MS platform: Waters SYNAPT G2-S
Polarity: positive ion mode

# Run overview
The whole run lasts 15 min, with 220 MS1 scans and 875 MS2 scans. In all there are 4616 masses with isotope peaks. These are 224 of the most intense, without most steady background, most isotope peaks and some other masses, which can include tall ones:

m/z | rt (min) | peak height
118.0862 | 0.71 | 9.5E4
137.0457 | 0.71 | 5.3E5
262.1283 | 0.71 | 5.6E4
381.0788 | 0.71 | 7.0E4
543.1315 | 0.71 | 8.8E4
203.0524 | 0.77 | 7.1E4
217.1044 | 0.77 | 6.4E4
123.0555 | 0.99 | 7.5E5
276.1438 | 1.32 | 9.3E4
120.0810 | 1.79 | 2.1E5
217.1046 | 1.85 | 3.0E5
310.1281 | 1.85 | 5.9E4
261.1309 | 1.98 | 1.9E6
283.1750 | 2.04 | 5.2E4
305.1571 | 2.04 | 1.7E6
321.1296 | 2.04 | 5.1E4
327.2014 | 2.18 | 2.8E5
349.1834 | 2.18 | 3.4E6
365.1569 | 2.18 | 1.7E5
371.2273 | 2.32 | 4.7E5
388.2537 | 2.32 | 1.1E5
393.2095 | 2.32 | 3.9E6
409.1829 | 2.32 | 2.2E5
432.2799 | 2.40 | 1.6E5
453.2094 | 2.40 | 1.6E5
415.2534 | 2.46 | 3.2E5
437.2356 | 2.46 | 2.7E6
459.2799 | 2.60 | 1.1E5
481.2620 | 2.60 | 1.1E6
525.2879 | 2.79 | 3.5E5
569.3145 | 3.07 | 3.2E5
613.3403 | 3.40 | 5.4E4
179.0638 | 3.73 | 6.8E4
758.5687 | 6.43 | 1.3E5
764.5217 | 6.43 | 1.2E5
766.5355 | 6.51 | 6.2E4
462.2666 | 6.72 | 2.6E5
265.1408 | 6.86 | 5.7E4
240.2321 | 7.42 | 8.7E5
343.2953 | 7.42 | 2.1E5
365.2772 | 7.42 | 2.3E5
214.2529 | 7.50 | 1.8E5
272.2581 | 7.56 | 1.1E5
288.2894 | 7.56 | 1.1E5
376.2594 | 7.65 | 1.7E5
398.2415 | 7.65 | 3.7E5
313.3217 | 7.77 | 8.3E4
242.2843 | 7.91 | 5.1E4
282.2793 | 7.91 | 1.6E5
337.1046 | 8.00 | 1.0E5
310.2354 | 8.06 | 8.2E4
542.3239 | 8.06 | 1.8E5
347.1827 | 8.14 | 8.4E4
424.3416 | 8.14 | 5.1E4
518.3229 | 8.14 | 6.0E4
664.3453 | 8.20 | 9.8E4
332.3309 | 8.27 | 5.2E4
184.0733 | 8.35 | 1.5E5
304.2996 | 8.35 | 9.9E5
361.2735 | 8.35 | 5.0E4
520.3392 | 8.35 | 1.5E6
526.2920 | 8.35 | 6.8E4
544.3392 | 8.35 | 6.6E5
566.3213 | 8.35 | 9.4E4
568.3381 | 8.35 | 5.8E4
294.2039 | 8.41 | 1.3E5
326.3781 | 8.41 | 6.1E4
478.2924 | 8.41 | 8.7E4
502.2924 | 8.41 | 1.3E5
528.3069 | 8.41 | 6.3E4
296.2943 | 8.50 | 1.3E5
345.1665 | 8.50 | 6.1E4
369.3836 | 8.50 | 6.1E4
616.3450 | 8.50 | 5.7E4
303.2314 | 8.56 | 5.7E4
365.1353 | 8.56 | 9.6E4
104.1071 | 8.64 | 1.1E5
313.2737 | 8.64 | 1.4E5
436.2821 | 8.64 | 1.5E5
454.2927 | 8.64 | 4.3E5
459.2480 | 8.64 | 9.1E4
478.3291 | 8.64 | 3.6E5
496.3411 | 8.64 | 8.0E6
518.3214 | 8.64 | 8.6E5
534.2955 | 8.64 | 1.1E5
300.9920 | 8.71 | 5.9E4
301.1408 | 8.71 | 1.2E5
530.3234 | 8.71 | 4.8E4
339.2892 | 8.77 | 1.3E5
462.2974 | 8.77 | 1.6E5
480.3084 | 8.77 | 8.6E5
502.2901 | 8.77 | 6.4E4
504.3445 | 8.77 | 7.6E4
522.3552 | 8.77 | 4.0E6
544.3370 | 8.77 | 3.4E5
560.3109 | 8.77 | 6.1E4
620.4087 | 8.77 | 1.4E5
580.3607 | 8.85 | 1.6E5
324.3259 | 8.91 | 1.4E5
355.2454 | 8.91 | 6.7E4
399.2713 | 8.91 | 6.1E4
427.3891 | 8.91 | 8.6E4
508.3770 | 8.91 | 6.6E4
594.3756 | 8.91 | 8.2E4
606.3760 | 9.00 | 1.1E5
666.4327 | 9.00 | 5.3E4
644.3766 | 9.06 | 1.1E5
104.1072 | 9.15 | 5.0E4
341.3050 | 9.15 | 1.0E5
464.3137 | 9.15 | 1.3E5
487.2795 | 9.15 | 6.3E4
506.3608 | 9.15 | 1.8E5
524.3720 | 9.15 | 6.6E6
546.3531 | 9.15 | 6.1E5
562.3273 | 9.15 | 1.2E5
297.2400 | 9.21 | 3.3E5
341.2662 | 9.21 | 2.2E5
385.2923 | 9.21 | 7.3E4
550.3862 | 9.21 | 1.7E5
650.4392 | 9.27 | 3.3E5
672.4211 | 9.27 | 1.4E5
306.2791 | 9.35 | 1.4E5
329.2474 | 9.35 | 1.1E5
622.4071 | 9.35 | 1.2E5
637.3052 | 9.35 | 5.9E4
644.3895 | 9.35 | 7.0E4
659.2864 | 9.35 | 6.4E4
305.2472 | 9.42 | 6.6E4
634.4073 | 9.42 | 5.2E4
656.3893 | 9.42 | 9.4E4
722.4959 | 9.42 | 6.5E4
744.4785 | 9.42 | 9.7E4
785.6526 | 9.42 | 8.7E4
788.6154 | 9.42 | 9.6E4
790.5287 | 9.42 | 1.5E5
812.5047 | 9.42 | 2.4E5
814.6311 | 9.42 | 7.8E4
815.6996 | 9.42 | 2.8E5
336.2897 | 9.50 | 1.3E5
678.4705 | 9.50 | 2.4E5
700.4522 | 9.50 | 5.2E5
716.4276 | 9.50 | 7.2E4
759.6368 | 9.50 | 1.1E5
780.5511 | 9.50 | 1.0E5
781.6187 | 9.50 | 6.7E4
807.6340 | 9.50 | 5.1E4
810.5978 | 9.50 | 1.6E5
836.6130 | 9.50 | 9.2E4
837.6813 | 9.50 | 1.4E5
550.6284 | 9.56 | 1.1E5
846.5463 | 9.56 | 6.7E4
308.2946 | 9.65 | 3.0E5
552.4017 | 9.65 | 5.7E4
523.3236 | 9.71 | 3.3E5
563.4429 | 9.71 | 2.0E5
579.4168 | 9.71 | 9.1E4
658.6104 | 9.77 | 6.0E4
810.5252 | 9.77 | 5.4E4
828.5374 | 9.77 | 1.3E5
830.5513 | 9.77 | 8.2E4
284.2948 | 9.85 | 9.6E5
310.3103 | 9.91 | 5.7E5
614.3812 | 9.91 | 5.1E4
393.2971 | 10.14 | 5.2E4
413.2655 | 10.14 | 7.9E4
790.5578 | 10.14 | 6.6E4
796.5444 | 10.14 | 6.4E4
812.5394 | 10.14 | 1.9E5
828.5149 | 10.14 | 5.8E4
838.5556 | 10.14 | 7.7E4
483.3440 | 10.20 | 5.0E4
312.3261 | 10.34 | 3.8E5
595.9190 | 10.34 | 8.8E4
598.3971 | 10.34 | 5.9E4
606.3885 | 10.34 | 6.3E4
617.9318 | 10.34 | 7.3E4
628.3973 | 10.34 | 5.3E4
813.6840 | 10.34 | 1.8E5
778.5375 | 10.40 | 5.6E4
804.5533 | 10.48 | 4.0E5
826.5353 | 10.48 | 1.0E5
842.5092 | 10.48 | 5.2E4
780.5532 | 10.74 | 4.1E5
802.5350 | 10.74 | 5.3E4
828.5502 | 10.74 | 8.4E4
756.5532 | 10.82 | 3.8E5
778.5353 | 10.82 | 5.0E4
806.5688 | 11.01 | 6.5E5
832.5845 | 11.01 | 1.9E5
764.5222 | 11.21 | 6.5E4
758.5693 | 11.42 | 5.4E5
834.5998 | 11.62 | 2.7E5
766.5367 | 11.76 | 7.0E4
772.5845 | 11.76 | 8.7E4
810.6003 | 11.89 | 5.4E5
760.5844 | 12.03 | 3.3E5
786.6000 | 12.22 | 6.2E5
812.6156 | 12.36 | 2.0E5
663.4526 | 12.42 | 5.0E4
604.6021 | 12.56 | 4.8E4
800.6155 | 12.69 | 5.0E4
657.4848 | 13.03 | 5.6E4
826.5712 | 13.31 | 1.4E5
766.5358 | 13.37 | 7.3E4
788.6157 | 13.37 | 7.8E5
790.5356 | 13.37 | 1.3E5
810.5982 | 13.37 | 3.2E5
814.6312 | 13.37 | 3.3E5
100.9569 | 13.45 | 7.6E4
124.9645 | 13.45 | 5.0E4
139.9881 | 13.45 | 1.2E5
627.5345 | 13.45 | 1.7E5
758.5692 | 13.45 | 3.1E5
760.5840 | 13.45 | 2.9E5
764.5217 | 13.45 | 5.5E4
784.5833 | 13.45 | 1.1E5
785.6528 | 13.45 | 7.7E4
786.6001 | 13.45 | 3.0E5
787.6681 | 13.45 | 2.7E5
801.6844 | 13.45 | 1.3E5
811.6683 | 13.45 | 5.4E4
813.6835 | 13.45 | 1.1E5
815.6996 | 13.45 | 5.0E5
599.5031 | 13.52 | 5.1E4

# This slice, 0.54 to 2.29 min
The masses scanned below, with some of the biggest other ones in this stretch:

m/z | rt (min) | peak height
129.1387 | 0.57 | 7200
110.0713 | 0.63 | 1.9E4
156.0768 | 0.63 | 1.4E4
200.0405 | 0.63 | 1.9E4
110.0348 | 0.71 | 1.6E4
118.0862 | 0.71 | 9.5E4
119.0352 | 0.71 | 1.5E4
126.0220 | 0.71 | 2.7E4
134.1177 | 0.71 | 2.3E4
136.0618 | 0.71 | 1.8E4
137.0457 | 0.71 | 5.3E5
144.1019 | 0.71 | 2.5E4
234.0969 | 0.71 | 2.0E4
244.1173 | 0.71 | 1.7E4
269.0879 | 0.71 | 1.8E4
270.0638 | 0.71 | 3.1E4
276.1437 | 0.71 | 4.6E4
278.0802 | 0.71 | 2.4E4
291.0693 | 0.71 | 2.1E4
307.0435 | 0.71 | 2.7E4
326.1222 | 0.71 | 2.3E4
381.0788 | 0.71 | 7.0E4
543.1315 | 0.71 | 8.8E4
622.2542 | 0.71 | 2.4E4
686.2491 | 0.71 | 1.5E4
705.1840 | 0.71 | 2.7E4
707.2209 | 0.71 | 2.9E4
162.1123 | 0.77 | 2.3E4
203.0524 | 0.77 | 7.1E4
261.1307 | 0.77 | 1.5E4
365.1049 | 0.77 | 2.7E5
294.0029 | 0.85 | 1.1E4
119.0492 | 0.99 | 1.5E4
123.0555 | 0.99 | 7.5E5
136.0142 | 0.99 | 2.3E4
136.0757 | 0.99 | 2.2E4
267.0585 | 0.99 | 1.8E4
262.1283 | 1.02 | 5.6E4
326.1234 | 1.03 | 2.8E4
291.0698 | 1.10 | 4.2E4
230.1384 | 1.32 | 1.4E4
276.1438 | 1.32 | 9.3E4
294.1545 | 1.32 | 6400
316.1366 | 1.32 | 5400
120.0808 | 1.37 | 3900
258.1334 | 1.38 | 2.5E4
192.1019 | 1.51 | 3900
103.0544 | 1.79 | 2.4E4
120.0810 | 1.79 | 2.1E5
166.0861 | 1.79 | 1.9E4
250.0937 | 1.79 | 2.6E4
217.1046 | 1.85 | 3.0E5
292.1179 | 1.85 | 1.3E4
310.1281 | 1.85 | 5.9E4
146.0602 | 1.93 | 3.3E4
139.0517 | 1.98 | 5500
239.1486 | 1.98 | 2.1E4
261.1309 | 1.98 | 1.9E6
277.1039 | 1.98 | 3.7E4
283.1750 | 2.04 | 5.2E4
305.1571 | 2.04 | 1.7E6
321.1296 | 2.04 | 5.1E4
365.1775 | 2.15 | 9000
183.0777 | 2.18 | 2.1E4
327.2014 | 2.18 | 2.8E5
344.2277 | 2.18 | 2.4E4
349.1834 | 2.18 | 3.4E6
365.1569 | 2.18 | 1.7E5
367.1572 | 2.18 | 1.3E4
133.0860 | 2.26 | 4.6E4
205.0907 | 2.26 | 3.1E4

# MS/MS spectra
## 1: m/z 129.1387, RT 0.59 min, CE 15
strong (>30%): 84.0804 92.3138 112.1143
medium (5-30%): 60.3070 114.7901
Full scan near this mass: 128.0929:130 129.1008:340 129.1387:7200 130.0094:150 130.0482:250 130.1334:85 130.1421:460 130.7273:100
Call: Ion C7H17N2+, likely [M+H]+ of C7H16N2; structure open.

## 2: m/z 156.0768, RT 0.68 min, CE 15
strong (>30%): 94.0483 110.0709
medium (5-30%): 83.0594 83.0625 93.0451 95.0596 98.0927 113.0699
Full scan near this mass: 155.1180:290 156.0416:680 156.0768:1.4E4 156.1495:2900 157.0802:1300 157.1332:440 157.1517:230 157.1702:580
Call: Ion formula probably C6H10N3O2+. This spectrum alone may not be enough to confirm it. Estimated probability 0.66.
Ranked candidates for C6H9N3O2 [M+H]+: histidine, NC(Cc1c[nH]cn1)C(=O)O: 0.40; other: 0.60
Peak assignments: 110.0709: C5H8N3+ (loss of CH2O2); 95.0596: C5H7N2+ (loss of CH3NO2); 93.0451: C5H5N2+ (loss of CH5NO2); 83.0594: C4H7N2+ (loss of C2H3NO2)

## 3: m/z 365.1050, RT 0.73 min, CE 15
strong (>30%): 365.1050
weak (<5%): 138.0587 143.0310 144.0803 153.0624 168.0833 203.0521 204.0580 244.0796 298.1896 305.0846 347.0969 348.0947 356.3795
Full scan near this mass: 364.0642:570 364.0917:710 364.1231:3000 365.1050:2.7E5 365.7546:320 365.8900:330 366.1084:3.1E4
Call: The ion is C12H22NaO11+.

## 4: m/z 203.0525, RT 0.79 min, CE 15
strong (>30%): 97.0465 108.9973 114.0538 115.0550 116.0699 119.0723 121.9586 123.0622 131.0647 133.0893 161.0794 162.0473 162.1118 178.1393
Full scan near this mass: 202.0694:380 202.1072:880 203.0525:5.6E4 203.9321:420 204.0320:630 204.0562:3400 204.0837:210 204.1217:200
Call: Appears at about the same time as scan 3, which has this ion among its fragments, so it may be a piece formed before the scan. Without that clue: The ion is C6H12NaO6+. May be an in-source fragment. Some main peaks are unassigned, so the spectrum may be mixed.

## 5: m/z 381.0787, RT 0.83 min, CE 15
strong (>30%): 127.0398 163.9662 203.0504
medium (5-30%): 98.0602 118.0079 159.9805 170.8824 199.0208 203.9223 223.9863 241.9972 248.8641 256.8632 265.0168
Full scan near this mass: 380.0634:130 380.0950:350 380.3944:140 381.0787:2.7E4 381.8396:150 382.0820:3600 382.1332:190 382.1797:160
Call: Elutes with scan 3, and the two masses fit one molecule, C12H22O11, as [M+Na]+ there and [M+K]+ here. Going by this scan only: No formula scored well. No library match.

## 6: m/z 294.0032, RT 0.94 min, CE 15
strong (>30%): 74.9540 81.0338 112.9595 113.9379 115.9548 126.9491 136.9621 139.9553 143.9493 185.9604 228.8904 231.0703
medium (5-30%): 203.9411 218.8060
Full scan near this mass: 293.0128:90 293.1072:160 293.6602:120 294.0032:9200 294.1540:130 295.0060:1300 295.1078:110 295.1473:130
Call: No formula scored well. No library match.

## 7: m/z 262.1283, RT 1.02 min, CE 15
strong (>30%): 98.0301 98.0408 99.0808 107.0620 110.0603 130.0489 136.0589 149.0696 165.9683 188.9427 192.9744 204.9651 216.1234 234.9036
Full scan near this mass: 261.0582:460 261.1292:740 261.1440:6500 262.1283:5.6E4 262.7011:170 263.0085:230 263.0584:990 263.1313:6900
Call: Ion formula probably C11H20NO6+. Some main peaks are unassigned, so the spectrum may be mixed.

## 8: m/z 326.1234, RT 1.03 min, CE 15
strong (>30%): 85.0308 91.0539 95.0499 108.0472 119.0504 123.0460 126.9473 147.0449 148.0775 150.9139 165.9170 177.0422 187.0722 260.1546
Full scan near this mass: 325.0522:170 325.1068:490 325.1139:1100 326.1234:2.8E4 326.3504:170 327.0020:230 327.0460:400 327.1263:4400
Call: Ion formula probably C15H20NO7+. Some main peaks are unassigned, so the spectrum may be mixed.

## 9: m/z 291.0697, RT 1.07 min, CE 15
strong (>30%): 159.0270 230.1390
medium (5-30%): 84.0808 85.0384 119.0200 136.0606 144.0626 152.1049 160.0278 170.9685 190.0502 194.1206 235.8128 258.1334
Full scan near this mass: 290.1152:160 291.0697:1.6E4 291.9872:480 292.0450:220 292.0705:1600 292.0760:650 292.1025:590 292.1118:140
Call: Ion formula probably C10H12N4NaO5+. Estimated probability 0.66.
Ranked candidates for C10H12N4O5 [M+Na]+: Inosine, O=c1nc[nH]c2c1ncn2C1OC(CO)C(O)C1O: 0.28; Allopurinol riboside, OCC1OC(n2ncc3c(O)ncnc32)C(O)C1O: 0.07; other: 0.65
Peak assignments: 152.1049: C7H12N4+•; 136.0606: C4H10NO4+; 84.0808: C5H10N+

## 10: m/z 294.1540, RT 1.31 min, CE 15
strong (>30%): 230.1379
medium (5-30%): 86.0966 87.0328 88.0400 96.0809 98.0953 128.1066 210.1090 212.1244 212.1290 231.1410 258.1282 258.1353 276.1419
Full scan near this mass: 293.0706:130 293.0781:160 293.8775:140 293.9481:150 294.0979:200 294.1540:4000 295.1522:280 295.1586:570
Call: Ion C12H24NO7+, likely [M+H]+ of C12H23NO7; structure open. Estimated probability 0.78.
Peak assignments: 230.1379: C11H20NO4+ (loss of CH2O2 + H2O); 212.1290: C11H18NO3+; 128.1066: C7H14NO+; 96.0809: C6H10N+; 88.0400: C3H6NO2+; 86.0966: C5H12N+

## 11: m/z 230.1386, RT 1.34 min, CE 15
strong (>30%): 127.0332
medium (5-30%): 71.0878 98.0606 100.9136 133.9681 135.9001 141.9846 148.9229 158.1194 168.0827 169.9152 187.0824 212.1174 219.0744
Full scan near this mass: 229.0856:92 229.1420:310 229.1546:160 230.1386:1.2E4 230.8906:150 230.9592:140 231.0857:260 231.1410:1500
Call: The ion is C11H20NO4+. May be an in-source fragment. Some main peaks are unassigned, so the spectrum may be mixed.

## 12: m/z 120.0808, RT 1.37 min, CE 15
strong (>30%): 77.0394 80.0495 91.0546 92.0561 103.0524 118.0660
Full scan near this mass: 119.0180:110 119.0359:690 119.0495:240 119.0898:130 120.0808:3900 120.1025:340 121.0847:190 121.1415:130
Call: The ion is C8H10N+. Estimated probability 1.00.
Peak assignments: 91.0546: C7H7+ (loss of CH3N); 80.0495: C5H6N+ (loss of C3H4); 77.0394: C6H5+ (loss of C2H5N)

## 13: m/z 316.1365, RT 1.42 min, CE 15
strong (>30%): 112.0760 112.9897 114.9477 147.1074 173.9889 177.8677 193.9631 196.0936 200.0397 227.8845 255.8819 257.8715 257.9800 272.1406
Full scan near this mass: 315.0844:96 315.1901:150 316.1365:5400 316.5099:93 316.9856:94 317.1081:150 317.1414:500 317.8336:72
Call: Appears at about the same time as scan 10, and together they fit one molecule, C12H23NO7, as [M+H]+ there and [M+Na]+ here. So this ion is probably C12H23NNaO7+.

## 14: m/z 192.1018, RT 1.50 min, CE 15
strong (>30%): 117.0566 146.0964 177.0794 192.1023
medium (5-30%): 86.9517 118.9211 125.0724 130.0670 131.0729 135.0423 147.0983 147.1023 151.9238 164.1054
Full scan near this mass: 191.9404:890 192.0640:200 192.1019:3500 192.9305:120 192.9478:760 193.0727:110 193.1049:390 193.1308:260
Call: The ion is C11H14NO2+. Estimated probability 0.99.
Peak assignments: 192.1023: C11H14NO2+ precursor; 177.0794: C10H11NO2+•; 146.0964: C10H12N+ (loss of CH2O2); 131.0729: C9H9N+•; 117.0566: C8H7N+•

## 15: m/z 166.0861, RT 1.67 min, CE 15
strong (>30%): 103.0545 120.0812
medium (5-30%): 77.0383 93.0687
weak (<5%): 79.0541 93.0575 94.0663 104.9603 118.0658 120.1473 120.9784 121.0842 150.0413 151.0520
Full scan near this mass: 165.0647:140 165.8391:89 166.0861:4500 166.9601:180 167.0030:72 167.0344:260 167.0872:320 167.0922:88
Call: Neutral formula C9H11NO2 ([M+H]+); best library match Phenylalanine, SMILES NC(Cc1ccccc1)C(=O)O. No standard was run, so an isomer is possible. Compound class: Organic acids and derivatives > Carboxylic acids and derivatives.
Peak assignments: 120.0812: C8H10N+ phenylalanine immonium; 103.0545: C8H7+ (loss of CH5NO2); 79.0541: C6H7+ (*c1ccccc1); 77.0383: C6H5+ phenyl

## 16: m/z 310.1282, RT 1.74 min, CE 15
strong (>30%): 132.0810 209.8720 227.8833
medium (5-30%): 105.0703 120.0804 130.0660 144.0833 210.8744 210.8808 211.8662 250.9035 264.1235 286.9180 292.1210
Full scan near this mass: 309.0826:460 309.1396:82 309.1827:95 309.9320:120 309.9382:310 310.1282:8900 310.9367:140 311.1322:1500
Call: Ion formula probably C15H20NO6+. Some main peaks are unassigned, so the spectrum may be mixed.

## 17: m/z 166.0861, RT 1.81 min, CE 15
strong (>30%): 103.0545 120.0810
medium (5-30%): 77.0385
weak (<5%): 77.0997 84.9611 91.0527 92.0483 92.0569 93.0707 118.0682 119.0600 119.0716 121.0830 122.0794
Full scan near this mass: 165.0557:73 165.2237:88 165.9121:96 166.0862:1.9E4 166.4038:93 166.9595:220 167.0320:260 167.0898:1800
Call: Ion formula probably C9H12NO2+. This spectrum alone may not be enough to confirm it. Estimated probability 0.71.
Ranked candidates for C9H11NO2 [M+H]+: Phenylalanine, NC(Cc1ccccc1)C(=O)O: 0.19; other: 0.81
Peak assignments: 120.0810: C8H10N+ (loss of CH2O2); 103.0545: C8H7+ (loss of CH5NO2); 77.0385: C6H5+ (loss of C3H7NO2)

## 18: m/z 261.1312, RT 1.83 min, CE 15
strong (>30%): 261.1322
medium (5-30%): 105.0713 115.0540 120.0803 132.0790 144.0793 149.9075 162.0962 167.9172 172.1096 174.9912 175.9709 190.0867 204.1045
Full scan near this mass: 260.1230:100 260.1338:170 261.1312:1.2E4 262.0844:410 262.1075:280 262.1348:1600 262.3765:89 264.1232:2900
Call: No formula scored well. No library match.

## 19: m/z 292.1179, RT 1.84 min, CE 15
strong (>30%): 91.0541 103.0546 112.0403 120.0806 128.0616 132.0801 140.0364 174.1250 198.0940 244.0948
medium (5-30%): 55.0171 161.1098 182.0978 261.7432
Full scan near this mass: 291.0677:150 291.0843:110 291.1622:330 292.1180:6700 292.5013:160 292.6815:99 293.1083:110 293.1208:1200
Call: Ion formula probably C15H18NO5+.

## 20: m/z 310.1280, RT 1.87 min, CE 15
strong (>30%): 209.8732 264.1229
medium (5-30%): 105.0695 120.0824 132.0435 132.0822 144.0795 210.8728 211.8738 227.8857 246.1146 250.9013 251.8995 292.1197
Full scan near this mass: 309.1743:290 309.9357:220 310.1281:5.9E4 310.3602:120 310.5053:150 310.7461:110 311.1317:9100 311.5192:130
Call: Ion formula probably C15H20NO6+. A better scan would help confirm this. Some main peaks are unassigned, so the spectrum may be mixed.

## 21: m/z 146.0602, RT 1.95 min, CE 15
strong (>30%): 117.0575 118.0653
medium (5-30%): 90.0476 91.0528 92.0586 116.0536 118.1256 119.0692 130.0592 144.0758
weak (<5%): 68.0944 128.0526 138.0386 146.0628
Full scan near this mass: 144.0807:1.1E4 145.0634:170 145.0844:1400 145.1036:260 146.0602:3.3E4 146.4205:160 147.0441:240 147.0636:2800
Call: The ion is C9H8NO+. A better scan would help confirm this. Estimated probability 0.98.
Peak assignments: 118.0653: C8H8N+ (loss of CO); 117.0575: C8H7N+•

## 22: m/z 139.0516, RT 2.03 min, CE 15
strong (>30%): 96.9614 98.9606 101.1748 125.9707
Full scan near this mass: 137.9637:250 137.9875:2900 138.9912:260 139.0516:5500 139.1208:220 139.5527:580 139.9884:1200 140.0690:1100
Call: Ion formula probably C4H12O3P+. Some main peaks are unassigned, so the spectrum may be mixed.

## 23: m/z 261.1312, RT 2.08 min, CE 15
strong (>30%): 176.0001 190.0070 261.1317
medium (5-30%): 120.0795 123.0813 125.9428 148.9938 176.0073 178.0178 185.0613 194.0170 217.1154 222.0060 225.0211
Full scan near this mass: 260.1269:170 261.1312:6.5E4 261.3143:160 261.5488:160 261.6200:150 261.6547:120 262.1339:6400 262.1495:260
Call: No formula scored well. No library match.

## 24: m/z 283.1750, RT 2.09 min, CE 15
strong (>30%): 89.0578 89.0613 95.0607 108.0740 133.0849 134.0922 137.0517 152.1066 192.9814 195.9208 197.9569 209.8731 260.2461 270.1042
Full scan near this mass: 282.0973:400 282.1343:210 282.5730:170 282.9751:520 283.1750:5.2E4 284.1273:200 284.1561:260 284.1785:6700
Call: No formula scored well. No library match.

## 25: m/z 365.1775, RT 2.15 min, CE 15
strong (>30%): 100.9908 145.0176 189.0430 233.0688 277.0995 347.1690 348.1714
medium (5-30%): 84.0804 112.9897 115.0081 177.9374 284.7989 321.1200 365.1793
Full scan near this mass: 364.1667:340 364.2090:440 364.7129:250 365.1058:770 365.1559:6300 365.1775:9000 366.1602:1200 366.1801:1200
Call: No formula scored well. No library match. The spectrum may be mixed.

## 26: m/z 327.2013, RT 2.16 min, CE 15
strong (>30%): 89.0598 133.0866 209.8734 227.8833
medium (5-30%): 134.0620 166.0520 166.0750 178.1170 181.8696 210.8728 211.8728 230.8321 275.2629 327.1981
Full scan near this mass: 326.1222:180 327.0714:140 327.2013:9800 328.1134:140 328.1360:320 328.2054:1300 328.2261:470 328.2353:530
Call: [M+H]+ of C14H30O8; best candidate, uncertain: heptaethylene glycol, OCCOCCOCCOCCOCCOCCOCCO. Some main peaks are unassigned, so the spectrum may be mixed.

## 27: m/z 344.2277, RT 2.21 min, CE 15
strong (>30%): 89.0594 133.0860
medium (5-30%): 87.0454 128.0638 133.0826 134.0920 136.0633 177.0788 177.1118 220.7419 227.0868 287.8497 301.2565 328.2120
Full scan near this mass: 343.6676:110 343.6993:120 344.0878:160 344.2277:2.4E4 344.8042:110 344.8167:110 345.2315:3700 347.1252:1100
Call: Comes out with scan 26, and together they fit one molecule, C14H30O8, as [M+H]+ there and [M+NH4]+ here. [M+NH4]+ of C14H30O8; best candidate, uncertain: heptaethylene glycol, OCCOCCOCCOCCOCCOCCOCCO. Estimated probability 0.58.
Ranked candidates for C14H30O8 [M+NH4]+: heptaethylene glycol, OCCOCCOCCOCCOCCOCCOCCO: 0.58; other: 0.42
Peak assignments: 177.1118: C8H17O4+; 133.0860: C6H13O3+; 89.0594: C4H9O2+

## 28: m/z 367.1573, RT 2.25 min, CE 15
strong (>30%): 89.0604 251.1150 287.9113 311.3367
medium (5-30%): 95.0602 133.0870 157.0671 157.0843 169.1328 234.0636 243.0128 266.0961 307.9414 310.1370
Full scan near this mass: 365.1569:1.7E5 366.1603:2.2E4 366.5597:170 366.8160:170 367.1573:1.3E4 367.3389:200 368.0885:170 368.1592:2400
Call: No formula scored well. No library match.

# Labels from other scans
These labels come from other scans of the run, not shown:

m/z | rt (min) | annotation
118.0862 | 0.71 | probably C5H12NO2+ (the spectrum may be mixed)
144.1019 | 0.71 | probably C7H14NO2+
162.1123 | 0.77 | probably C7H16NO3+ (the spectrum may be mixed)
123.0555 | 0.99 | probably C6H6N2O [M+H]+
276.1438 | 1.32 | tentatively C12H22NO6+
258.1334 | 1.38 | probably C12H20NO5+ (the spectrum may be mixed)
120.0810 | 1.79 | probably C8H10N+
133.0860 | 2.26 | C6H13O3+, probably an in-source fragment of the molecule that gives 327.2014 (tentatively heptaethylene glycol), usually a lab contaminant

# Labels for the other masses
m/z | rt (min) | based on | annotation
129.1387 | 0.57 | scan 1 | probably C7H16N2 [M+H]+
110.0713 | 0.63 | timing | probably an in-source fragment of the molecule that gives 156.0768 (tentatively C6H10N3O2+)
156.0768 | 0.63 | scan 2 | tentatively C6H10N3O2+
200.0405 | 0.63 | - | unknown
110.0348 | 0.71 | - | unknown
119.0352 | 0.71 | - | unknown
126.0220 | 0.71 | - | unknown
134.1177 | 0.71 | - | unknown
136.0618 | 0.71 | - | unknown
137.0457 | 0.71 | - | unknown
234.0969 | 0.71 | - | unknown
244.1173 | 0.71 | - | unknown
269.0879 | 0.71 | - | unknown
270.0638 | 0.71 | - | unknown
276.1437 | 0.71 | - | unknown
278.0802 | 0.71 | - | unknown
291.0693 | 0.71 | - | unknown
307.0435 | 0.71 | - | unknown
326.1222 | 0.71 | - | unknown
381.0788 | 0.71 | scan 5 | unknown
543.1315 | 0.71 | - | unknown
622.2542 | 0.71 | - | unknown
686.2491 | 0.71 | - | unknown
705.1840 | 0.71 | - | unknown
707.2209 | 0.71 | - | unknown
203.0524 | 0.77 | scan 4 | probably C6H12NaO6+ (the spectrum may be mixed)
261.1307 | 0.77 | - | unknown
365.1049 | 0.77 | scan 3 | probably C12H22NaO11+
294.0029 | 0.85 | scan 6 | unknown
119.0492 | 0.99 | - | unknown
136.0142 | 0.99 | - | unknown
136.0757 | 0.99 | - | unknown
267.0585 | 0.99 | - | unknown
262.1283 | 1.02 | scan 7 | tentatively C11H20NO6+ (the spectrum may be mixed)
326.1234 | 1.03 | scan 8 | tentatively C15H20NO7+ (the spectrum may be mixed)
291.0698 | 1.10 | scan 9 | tentatively C10H12N4NaO5+
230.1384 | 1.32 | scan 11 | probably C11H20NO4+ (the spectrum may be mixed)
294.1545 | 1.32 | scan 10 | probably C12H23NO7 [M+H]+
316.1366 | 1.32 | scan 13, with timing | probably [M+Na]+ of the molecule that gives 294.1545 (C12H23NO7)
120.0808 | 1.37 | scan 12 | C8H10N+
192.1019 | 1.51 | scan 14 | C11H14NO2+
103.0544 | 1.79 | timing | probably an in-source fragment of the molecule that gives 166.0861 (putatively Phenylalanine)
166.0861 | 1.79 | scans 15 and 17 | putatively Phenylalanine, C9H11NO2 [M+H]+
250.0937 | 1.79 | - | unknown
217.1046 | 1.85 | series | likely a PEG-type polymer or detergent, in a series 44.026 Da apart in neutral mass
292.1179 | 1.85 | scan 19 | tentatively C15H18NO5+
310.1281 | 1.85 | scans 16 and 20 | tentatively C15H20NO6+ (the spectrum may be mixed)
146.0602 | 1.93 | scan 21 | probably C9H8NO+
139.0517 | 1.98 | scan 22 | tentatively C4H12O3P+ (the spectrum may be mixed), in a PEG-type series, so probably a contaminant
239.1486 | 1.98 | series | likely a PEG-type polymer or detergent, in a series 44.026 Da apart in neutral mass
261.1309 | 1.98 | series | likely a PEG-type polymer or detergent, in a series 44.026 Da apart in neutral mass
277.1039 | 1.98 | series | likely a PEG-type polymer or detergent, in a series 44.026 Da apart in neutral mass
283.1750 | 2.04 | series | likely a PEG-type polymer or detergent, in a series 44.026 Da apart in neutral mass
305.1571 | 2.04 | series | likely a PEG-type polymer or detergent, in a series 44.026 Da apart in neutral mass
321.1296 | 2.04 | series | likely a PEG-type polymer or detergent, in a series 44.026 Da apart in neutral mass
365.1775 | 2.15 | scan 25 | unknown
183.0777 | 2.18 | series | likely a PEG-type polymer or detergent, in a series 44.026 Da apart in neutral mass
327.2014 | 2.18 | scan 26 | tentatively heptaethylene glycol, C14H30O8 [M+H]+ (the spectrum may be mixed), usually a lab contaminant
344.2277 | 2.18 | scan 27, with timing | probably [M+NH4]+ of the molecule that gives 327.2014 (tentatively heptaethylene glycol), usually a lab contaminant
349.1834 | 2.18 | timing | probably [M+Na]+ of the molecule that gives 327.2014 (tentatively heptaethylene glycol), usually a lab contaminant
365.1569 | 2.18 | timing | probably [M+K]+ of the molecule that gives 327.2014 (tentatively heptaethylene glycol), usually a lab contaminant
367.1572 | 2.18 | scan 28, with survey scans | probably an isotope peak of 365.1569
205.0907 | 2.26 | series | likely a PEG-type polymer or detergent, in a series 44.026 Da apart in neutral mass

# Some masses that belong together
- At 1.32 min, 2 masses probably come from one molecule, C12H23NO7: 294.1545 [M+H]+ and 316.1366 [M+Na]+.
- At 1.79 min, 2 masses probably come from one molecule, putatively Phenylalanine (C9H11NO2): 166.0861 [M+H]+ and 103.0544 fragment.
- At 2.18 min, 5 masses probably come from one molecule, tentatively heptaethylene glycol (C14H30O8), usually a lab contaminant: 327.2014 [M+H]+, 349.1834 [M+Na]+, 344.2277 [M+NH4]+, 365.1569 [M+K]+ and 133.0860 fragment.